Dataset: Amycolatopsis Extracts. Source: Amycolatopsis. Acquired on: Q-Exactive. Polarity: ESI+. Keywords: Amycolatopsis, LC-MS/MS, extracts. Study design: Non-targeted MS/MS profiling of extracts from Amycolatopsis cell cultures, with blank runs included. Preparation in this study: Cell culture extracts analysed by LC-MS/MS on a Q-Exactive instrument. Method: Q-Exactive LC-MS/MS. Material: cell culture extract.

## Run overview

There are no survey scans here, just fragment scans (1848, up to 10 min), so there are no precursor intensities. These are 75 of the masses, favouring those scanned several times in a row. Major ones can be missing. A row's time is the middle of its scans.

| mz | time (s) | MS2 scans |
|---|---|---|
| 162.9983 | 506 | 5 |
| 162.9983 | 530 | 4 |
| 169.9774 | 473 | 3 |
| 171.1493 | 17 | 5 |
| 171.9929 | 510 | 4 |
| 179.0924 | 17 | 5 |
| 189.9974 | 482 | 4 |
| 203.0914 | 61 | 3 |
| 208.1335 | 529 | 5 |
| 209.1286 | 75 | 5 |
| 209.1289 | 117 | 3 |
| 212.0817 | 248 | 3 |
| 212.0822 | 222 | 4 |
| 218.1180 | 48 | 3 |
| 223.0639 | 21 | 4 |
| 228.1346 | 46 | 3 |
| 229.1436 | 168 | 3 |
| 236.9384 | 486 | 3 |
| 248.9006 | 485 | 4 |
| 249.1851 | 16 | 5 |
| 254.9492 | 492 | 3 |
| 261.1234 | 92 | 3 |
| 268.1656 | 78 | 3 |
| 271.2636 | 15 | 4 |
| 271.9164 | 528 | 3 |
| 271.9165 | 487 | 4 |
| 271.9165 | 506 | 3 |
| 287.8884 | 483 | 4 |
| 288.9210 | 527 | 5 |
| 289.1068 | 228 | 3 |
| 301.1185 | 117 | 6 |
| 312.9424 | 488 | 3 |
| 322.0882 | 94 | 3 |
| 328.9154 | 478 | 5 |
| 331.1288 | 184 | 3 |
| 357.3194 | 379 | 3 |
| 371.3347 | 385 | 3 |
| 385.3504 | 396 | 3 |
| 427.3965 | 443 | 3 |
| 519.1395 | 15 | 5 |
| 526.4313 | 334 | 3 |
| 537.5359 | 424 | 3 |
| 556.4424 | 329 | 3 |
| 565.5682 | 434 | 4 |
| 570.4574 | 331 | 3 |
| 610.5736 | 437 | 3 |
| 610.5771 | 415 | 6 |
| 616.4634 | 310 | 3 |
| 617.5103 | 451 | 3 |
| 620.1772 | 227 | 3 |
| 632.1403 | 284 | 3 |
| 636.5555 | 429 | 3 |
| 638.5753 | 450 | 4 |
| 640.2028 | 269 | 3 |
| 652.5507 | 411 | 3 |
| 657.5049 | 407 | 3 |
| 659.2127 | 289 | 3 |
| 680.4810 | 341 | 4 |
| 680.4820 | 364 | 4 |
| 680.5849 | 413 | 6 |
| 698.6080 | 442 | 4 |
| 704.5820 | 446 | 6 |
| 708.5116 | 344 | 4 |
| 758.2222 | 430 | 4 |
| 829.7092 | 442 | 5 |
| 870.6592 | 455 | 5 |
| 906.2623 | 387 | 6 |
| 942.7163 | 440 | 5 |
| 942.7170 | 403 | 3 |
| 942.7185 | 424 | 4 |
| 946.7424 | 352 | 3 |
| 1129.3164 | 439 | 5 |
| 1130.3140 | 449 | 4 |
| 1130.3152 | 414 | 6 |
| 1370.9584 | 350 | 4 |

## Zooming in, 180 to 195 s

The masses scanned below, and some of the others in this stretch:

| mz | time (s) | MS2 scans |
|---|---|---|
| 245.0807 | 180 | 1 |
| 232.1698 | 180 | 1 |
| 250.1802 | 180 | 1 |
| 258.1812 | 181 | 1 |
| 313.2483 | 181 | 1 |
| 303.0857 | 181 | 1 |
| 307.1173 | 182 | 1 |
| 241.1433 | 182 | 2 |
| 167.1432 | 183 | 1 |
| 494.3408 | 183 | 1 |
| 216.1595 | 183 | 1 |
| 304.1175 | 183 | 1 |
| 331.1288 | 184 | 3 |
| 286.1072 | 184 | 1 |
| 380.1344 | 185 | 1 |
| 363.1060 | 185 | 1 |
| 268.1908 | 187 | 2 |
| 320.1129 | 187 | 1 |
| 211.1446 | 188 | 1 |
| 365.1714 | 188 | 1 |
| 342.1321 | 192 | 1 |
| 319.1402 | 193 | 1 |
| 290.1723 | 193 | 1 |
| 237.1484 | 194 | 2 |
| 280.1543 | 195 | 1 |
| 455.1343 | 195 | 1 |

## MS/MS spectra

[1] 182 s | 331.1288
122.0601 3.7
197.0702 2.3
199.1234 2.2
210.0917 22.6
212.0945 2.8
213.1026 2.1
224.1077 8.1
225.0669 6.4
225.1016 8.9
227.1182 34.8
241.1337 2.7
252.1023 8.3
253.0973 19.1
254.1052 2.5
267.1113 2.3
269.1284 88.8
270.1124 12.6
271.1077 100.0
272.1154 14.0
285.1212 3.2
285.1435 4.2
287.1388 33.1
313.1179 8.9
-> Likely formula C17H18N2O5 ([M+H]+, ion C17H19N2O5+).
Fragment ions: 210.0917 C14H12NO+ (C3H7NO4 lost); 224.1077 C15H14NO+ (C2H5NO4 lost); 225.0669 C13H9N2O2+ (C4H10O3 lost); 225.1016 C14H13N2O+ (C3H6O4 lost); 227.1182 C14H15N2O+ (C3H4O4 lost); 252.1023 C16H14NO2+ (CH5NO3 lost); 253.0973 C15H13N2O2+ (C2H6O3 lost); 269.1284 C16H17N2O2+ (CH2O3 lost); 270.1124 C16H16NO3+ (CH3NO2 lost); 271.1077 C15H15N2O3+ (C2H4O2 lost); 272.1154 C15H16N2O3+•; 287.1388 C16H19N2O3+ (CO2 lost); 313.1179 C17H17N2O4+ (H2O lost)

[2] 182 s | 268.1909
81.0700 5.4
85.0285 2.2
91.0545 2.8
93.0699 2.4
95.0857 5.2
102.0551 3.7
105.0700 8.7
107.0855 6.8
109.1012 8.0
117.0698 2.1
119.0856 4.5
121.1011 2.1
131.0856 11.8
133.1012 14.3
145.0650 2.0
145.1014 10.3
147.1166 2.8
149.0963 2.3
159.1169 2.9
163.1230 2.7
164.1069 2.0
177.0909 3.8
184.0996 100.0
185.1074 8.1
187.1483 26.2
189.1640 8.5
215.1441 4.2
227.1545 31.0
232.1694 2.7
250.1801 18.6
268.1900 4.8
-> Best ion formula, uncertain: C15H26NO3+. Some main peaks are unassigned, so the spectrum may be mixed.

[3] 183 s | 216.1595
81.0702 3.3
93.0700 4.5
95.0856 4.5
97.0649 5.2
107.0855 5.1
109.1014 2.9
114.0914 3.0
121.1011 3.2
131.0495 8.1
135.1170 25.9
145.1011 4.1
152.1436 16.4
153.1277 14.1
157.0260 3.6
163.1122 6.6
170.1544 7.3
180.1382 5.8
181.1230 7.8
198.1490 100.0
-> Ion formula C11H22NO3+; adduct and structure open.
Fragment ions: 93.0700 C7H9+; 95.0856 C7H11+ (C4H11NO3 lost); 97.0649 C6H9O+ (C5H13NO2 lost); 107.0855 C8H11+; 135.1170 C10H15+; 145.1011 C11H13+; 152.1436 C10H18N+ (CH2O2 + H2O lost); 153.1277 C10H17O+ (CH5NO2 lost); 163.1122 C11H15O+ (2 H2O + NH3 lost); 170.1544 C10H20NO+ (CH2O2 lost); 180.1382 C11H18NO+ (2 H2O lost); 181.1230 C11H17O2+ (H2O + NH3 lost); 198.1490 C11H20NO2+ (H2O lost)

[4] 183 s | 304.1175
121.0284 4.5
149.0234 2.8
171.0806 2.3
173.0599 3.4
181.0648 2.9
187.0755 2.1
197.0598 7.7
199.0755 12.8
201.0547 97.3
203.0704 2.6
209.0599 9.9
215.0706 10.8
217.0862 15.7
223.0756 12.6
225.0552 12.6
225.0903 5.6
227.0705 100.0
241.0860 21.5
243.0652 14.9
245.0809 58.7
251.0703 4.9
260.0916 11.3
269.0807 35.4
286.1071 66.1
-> Likely formula C16H17NO5 ([M+H]+, ion C16H18NO5+).
Candidates for C16H17NO5 [M+H]+, with the chance of each: CC1OC(CC(N)=O)CC2C(=O)c3cccc(O)c3C(=O)C12 (in silico): 16%; something else: 84%
Fragment ions: 121.0284 C7H5O2+ (C9H13NO3 lost); 197.0598 C13H9O2+ (C3H9NO3 lost); 199.0755 C13H11O2+ (C3H7NO3 lost); 201.0547 C12H9O3+ (C4H9NO2 lost); 209.0599 C14H9O2+; 215.0706 C13H11O3+ (C3H7NO2 lost); 217.0862 C13H13O3+ (C3H5NO2 lost); 223.0756 C15H11O2+; 225.0552 C14H9O3+; 225.0903 C15H13O2+ (CH5NO3 lost); 227.0705 C14H11O3+ (C2H7NO2 lost); 241.0860 C15H13O3+ (CH5NO2 lost); 243.0652 C14H11O4+ (C2H7NO lost); 245.0809 C14H13O4+ (C2H5NO lost); 251.0703 C16H11O3+ (2 H2O + NH3 lost); 260.0916 C14H14NO4+ (C2H4O lost); 269.0807 C16H13O4+ (H2O + NH3 lost); 286.1071 C16H16NO4+ (H2O lost)

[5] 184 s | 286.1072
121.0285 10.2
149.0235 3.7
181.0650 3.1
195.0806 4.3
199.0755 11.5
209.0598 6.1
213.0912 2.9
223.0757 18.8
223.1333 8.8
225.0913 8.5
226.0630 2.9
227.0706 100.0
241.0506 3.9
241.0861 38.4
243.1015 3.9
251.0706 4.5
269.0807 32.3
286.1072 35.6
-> Elutes with scan 4, and the two masses fit one molecule, C16H17NO5, as [M+H]+ there and [M+H-H2O]+ here. That would make the ion C16H16NO4+.
Fragment ions: 121.0285 C7H5O2+ (C9H11NO2 lost); 195.0806 C14H11O+ (C2H5NO3 lost); 199.0755 C13H11O2+ (C3H5NO2 lost); 209.0598 C14H9O2+ (C2H7NO2 lost); 223.0757 C15H11O2+ (CH5NO2 lost); 225.0913 C15H13O2+ (CH3NO2 lost); 227.0706 C14H11O3+ (C2H5NO lost); 241.0861 C15H13O3+ (CH3NO lost); 251.0706 C16H11O3+ (H2O + NH3 lost); 269.0807 C16H13O4+ (NH3 lost); 286.1072 C16H16NO4+ precursor

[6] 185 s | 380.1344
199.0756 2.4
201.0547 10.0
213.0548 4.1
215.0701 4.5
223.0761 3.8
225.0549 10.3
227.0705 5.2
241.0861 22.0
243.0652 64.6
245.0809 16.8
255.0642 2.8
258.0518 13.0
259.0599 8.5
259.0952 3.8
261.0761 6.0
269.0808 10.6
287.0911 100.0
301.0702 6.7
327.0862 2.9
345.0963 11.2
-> Best ion formula, uncertain: C18H22NO8+.
Fragment ions: 201.0547 C12H9O3+ (C6H13NO5 lost); 213.0548 C13H9O3+ (C5H13NO5 lost); 215.0701 C13H11O3+ (C5H11NO5 lost); 227.0705 C14H11O3+ (C4H11NO5 lost); 241.0861 C15H13O3+ (C3H9NO5 lost); 243.0652 C14H11O4+ (C4H11NO4 lost); 245.0809 C14H13O4+ (C4H9NO4 lost); 258.0518 C14H10O5+•; 259.0599 C14H11O5+ (C4H11NO3 lost); 261.0761 C14H13O5+ (C4H9NO3 lost); 269.0808 C16H13O4+; 287.0911 C16H15O5+ (C2H7NO3 lost); 301.0702 C16H13O6+; 345.0963 C18H17O7+ (H2O + NH3 lost)

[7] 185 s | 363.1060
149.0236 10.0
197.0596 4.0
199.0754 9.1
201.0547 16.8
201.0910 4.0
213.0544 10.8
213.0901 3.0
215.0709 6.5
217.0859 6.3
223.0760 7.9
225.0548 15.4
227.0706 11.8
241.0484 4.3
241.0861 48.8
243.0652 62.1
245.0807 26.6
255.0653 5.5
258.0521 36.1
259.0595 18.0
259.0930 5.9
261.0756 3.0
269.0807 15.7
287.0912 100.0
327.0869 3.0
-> Likely formula C18H18O8 ([M+H]+, ion C18H19O8+).
Fragment ions: 149.0236 C8H5O3+; 197.0596 C13H9O2+ (C5H10O6 lost); 199.0754 C13H11O2+ (C5H8O6 lost); 201.0547 C12H9O3+ (C6H10O5 lost); 201.0910 C13H13O2+ (C5H6O6 lost); 213.0544 C13H9O3+ (C5H10O5 lost); 215.0709 C13H11O3+ (C5H8O5 lost); 217.0859 C13H13O3+ (C5H6O5 lost); 223.0760 C15H11O2+ (C3H8O6 lost); 225.0548 C14H9O3+ (C4H10O5 lost); 227.0706 C14H11O3+ (C4H8O5 lost); 241.0484 C14H9O4+ (C4H10O4 lost); 241.0861 C15H13O3+ (C3H6O5 lost); 243.0652 C14H11O4+ (C4H8O4 lost); 245.0807 C14H13O4+ (C4H6O4 lost); 255.0653 C15H11O4+ (C3H8O4 lost); 258.0521 C14H10O5+•; 259.0595 C14H11O5+ (C4H8O3 lost); 269.0807 C16H13O4+ (C2H6O4 lost); 287.0912 C16H15O5+ (C2H4O3 lost)

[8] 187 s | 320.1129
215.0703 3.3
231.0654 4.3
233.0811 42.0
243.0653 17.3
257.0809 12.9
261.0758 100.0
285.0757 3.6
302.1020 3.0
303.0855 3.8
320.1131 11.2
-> Ion formula C16H18NO6+; adduct and structure open.
Fragment ions: 231.0654 C13H11O4+ (C3H7NO2 lost); 233.0811 C13H13O4+ (C3H5NO2 lost); 243.0653 C14H11O4+ (C2H7NO2 lost); 257.0809 C15H13O4+ (CH5NO2 lost); 261.0758 C14H13O5+ (C2H5NO lost); 320.1131 C16H18NO6+ precursor

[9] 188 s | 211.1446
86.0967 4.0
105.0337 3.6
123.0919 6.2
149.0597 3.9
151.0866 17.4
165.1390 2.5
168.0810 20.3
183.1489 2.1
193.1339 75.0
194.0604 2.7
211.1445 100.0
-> Likely formula C11H18N2O2 ([M+H]+, ion C11H19N2O2+). Likely class: Carboxylic acids and derivatives.
Candidates for C11H18N2O2 [M+H]+, with the chance of each: Cyclo(proline-leucine), CC(C)CC1NC(=O)C2CCCN2C1=O: 48%; CC(C)Cc1ncc(C(C)(C)O)[nH]c1=O: 9%; 3-(2-methylpropylidene)-6-propan-2-ylpiperazine-2,5-dione, CC(C)C=C1NC(=O)C(C(C)C)NC1=O: 5%; something else: 38%
Fragment ions: 86.0967 C5H12N+ (C6H7NO2 lost); 105.0337 C7H5O+; 123.0919 C7H11N2+ (C4H8O2 lost); 151.0866 C8H11N2O+ (C3H8O lost); 193.1339 C11H17N2O+ (H2O lost); 211.1445 C11H19N2O2+ precursor

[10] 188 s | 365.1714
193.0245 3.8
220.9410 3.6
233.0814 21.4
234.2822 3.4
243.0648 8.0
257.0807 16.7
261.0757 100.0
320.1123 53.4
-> Best ion formula, uncertain: C18H25N2O6+.
Candidates for C18H21NO6 [M+NH4]+, with the chance of each: COc1cc(OC)c2c(C)c(CC(=O)N3CCOCC3)c(=O)oc2c1: 12%; something else: 88%
Fragment ions: 233.0814 C13H13O4+ (C5H12N2O2 lost); 257.0807 C15H13O4+; 261.0757 C14H13O5+ (C4H12N2O lost); 320.1123 C16H18NO6+ (C2H7N lost)

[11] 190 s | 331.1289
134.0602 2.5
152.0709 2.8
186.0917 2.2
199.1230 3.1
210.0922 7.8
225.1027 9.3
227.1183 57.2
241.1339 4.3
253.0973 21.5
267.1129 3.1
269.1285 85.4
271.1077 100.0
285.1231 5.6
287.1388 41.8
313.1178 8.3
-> Likely formula C17H18N2O5 ([M+H]+, ion C17H19N2O5+).
Fragment ions: 210.0922 C14H12NO+ (C3H7NO4 lost); 225.1027 C14H13N2O+ (C3H6O4 lost); 227.1183 C14H15N2O+ (C3H4O4 lost); 241.1339 C15H17N2O+ (C2H2O4 lost); 253.0973 C15H13N2O2+ (C2H6O3 lost); 269.1285 C16H17N2O2+ (CH2O3 lost); 271.1077 C15H15N2O3+ (C2H4O2 lost); 285.1231 C16H17N2O3+ (CH2O2 lost); 287.1388 C16H19N2O3+ (CO2 lost); 313.1178 C17H17N2O4+ (H2O lost)

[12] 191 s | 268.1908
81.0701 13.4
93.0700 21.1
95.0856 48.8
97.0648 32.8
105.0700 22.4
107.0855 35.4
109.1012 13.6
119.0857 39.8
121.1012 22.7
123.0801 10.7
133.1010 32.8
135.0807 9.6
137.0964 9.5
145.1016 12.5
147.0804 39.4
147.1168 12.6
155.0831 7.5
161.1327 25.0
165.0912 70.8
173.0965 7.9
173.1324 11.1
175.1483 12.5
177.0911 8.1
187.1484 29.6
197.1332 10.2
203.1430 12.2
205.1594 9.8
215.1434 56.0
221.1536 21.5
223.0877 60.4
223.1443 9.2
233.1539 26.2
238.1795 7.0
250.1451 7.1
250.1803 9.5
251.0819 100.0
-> Likely formula C15H22O3 ([M+NH4]+, ion C15H26NO3+).
Fragment ions: 81.0701 C6H9+ (C9H17NO3 lost); 93.0700 C7H9+ (C8H17NO3 lost); 95.0856 C7H11+ (C8H15NO3 lost); 97.0648 C6H9O+ (C9H17NO2 lost); 105.0700 C8H9+ (C7H17NO3 lost); 107.0855 C8H11+ (C7H15NO3 lost); 109.1012 C8H13+ (C7H13NO3 lost); 119.0857 C9H11+ (C6H15NO3 lost); 121.1012 C9H13+ (C6H13NO3 lost); 123.0801 C8H11O+ (C7H15NO2 lost); 133.1010 C10H13+ (C5H13NO3 lost); 135.0807 C9H11O+ (C6H15NO2 lost); 137.0964 C9H13O+ (C6H13NO2 lost); 145.1016 C11H13+; 147.0804 C10H11O+; 147.1168 C11H15+ (C4H11NO3 lost); 161.1327 C12H17+ (C3H9NO3 lost); 165.0912 C10H13O2+ (C5H13NO lost); 173.0965 C12H13O+; 173.1324 C13H17+; 175.1483 C13H19+ (C2H7NO3 lost); 187.1484 C14H19+; 197.1332 C15H17+; 203.1430 C14H19O+; 205.1594 C14H21O+ (CH5NO2 lost); 215.1434 C15H19O+ (2 H2O + NH3 lost); 221.1536 C14H21O2+ (CH5NO lost); 233.1539 C15H21O2+ (H2O + NH3 lost); 238.1795 C14H24NO2+ (CH2O lost); 250.1803 C15H24NO2+ (H2O lost)

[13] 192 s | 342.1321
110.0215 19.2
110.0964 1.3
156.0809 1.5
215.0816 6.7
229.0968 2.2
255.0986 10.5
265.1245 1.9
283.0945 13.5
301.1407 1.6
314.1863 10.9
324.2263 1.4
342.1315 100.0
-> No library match. No formula scored well. Low-mass fragments fit 156.0809 C11H10N+, 110.0964 C7H12N+.

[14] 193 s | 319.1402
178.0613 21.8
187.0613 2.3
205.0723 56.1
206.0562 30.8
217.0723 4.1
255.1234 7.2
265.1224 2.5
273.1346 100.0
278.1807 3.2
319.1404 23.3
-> Likely formula C15H18N4O4 ([M+H]+, ion C15H19N4O4+). Likely class: Carboxylic acids and derivatives.
Candidates for C15H18N4O4 [M+H]+, with the chance of each: CCC(C)C(NC(=O)c1ccc2nc(C)[nH]c(=O)c2n1)C(=O)O (in silico): 15%; something else: 85%
Fragment ions: 178.0613 C8H8N3O2+ (C7H11NO2 lost); 205.0723 C9H9N4O2+ (C6H10O2 lost); 206.0562 C9H8N3O3+ (C6H11NO lost); 217.0723 C10H9N4O2+ (C5H10O2 lost); 255.1234 C14H15N4O+ (CH2O2 + H2O lost); 273.1346 C14H17N4O2+ (CH2O2 lost); 319.1404 C15H19N4O4+ precursor

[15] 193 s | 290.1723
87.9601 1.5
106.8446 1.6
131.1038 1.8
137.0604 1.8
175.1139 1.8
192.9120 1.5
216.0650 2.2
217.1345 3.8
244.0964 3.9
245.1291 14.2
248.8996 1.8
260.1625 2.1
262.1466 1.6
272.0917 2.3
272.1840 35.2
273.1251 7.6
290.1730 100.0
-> Ion formula C15H25NNaO3+; adduct and structure open. This ion alone may not settle the call.

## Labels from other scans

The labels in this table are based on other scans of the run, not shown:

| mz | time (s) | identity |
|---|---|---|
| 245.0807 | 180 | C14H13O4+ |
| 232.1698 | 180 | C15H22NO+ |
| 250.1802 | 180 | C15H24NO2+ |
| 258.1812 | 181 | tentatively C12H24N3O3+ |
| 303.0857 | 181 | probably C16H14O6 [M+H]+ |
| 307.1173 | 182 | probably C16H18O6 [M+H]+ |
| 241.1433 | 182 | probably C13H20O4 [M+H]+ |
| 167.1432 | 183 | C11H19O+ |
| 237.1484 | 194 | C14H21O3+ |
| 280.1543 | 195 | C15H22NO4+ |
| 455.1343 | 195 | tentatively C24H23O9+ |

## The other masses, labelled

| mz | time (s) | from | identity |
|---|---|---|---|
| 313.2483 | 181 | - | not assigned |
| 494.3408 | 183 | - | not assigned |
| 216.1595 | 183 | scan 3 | C11H22NO3+ |
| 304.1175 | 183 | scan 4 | probably C16H17NO5 [M+H]+ |
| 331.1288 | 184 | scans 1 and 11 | probably C17H18N2O5 [M+H]+ |
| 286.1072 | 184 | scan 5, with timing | probably [M+H-H2O]+ of the molecule that gives 304.1175 (C16H17NO5) |
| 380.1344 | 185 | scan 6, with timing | probably [M+NH4]+ of the molecule that gives 363.1060 (C18H18O8) |
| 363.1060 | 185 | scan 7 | probably C18H18O8 [M+H]+ |
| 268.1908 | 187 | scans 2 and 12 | probably C15H22O3 [M+NH4]+ |
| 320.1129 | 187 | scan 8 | C16H18NO6+ |
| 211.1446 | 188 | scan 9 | probably C11H18N2O2 [M+H]+ |
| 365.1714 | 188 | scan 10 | tentatively C18H25N2O6+ |
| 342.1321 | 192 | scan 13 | not assigned |
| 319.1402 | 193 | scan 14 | probably C15H18N4O4 [M+H]+ |
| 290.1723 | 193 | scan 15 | probably C15H25NNaO3+ |

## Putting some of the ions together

- At 183 s, 2 masses probably come from one molecule, C16H17NO5: 304.1175 [M+H]+ and 286.1072 [M+H-H2O]+.
- At 185 s, 2 masses probably come from one molecule, C18H18O8: 363.1060 [M+H]+ and 380.1344 [M+NH4]+.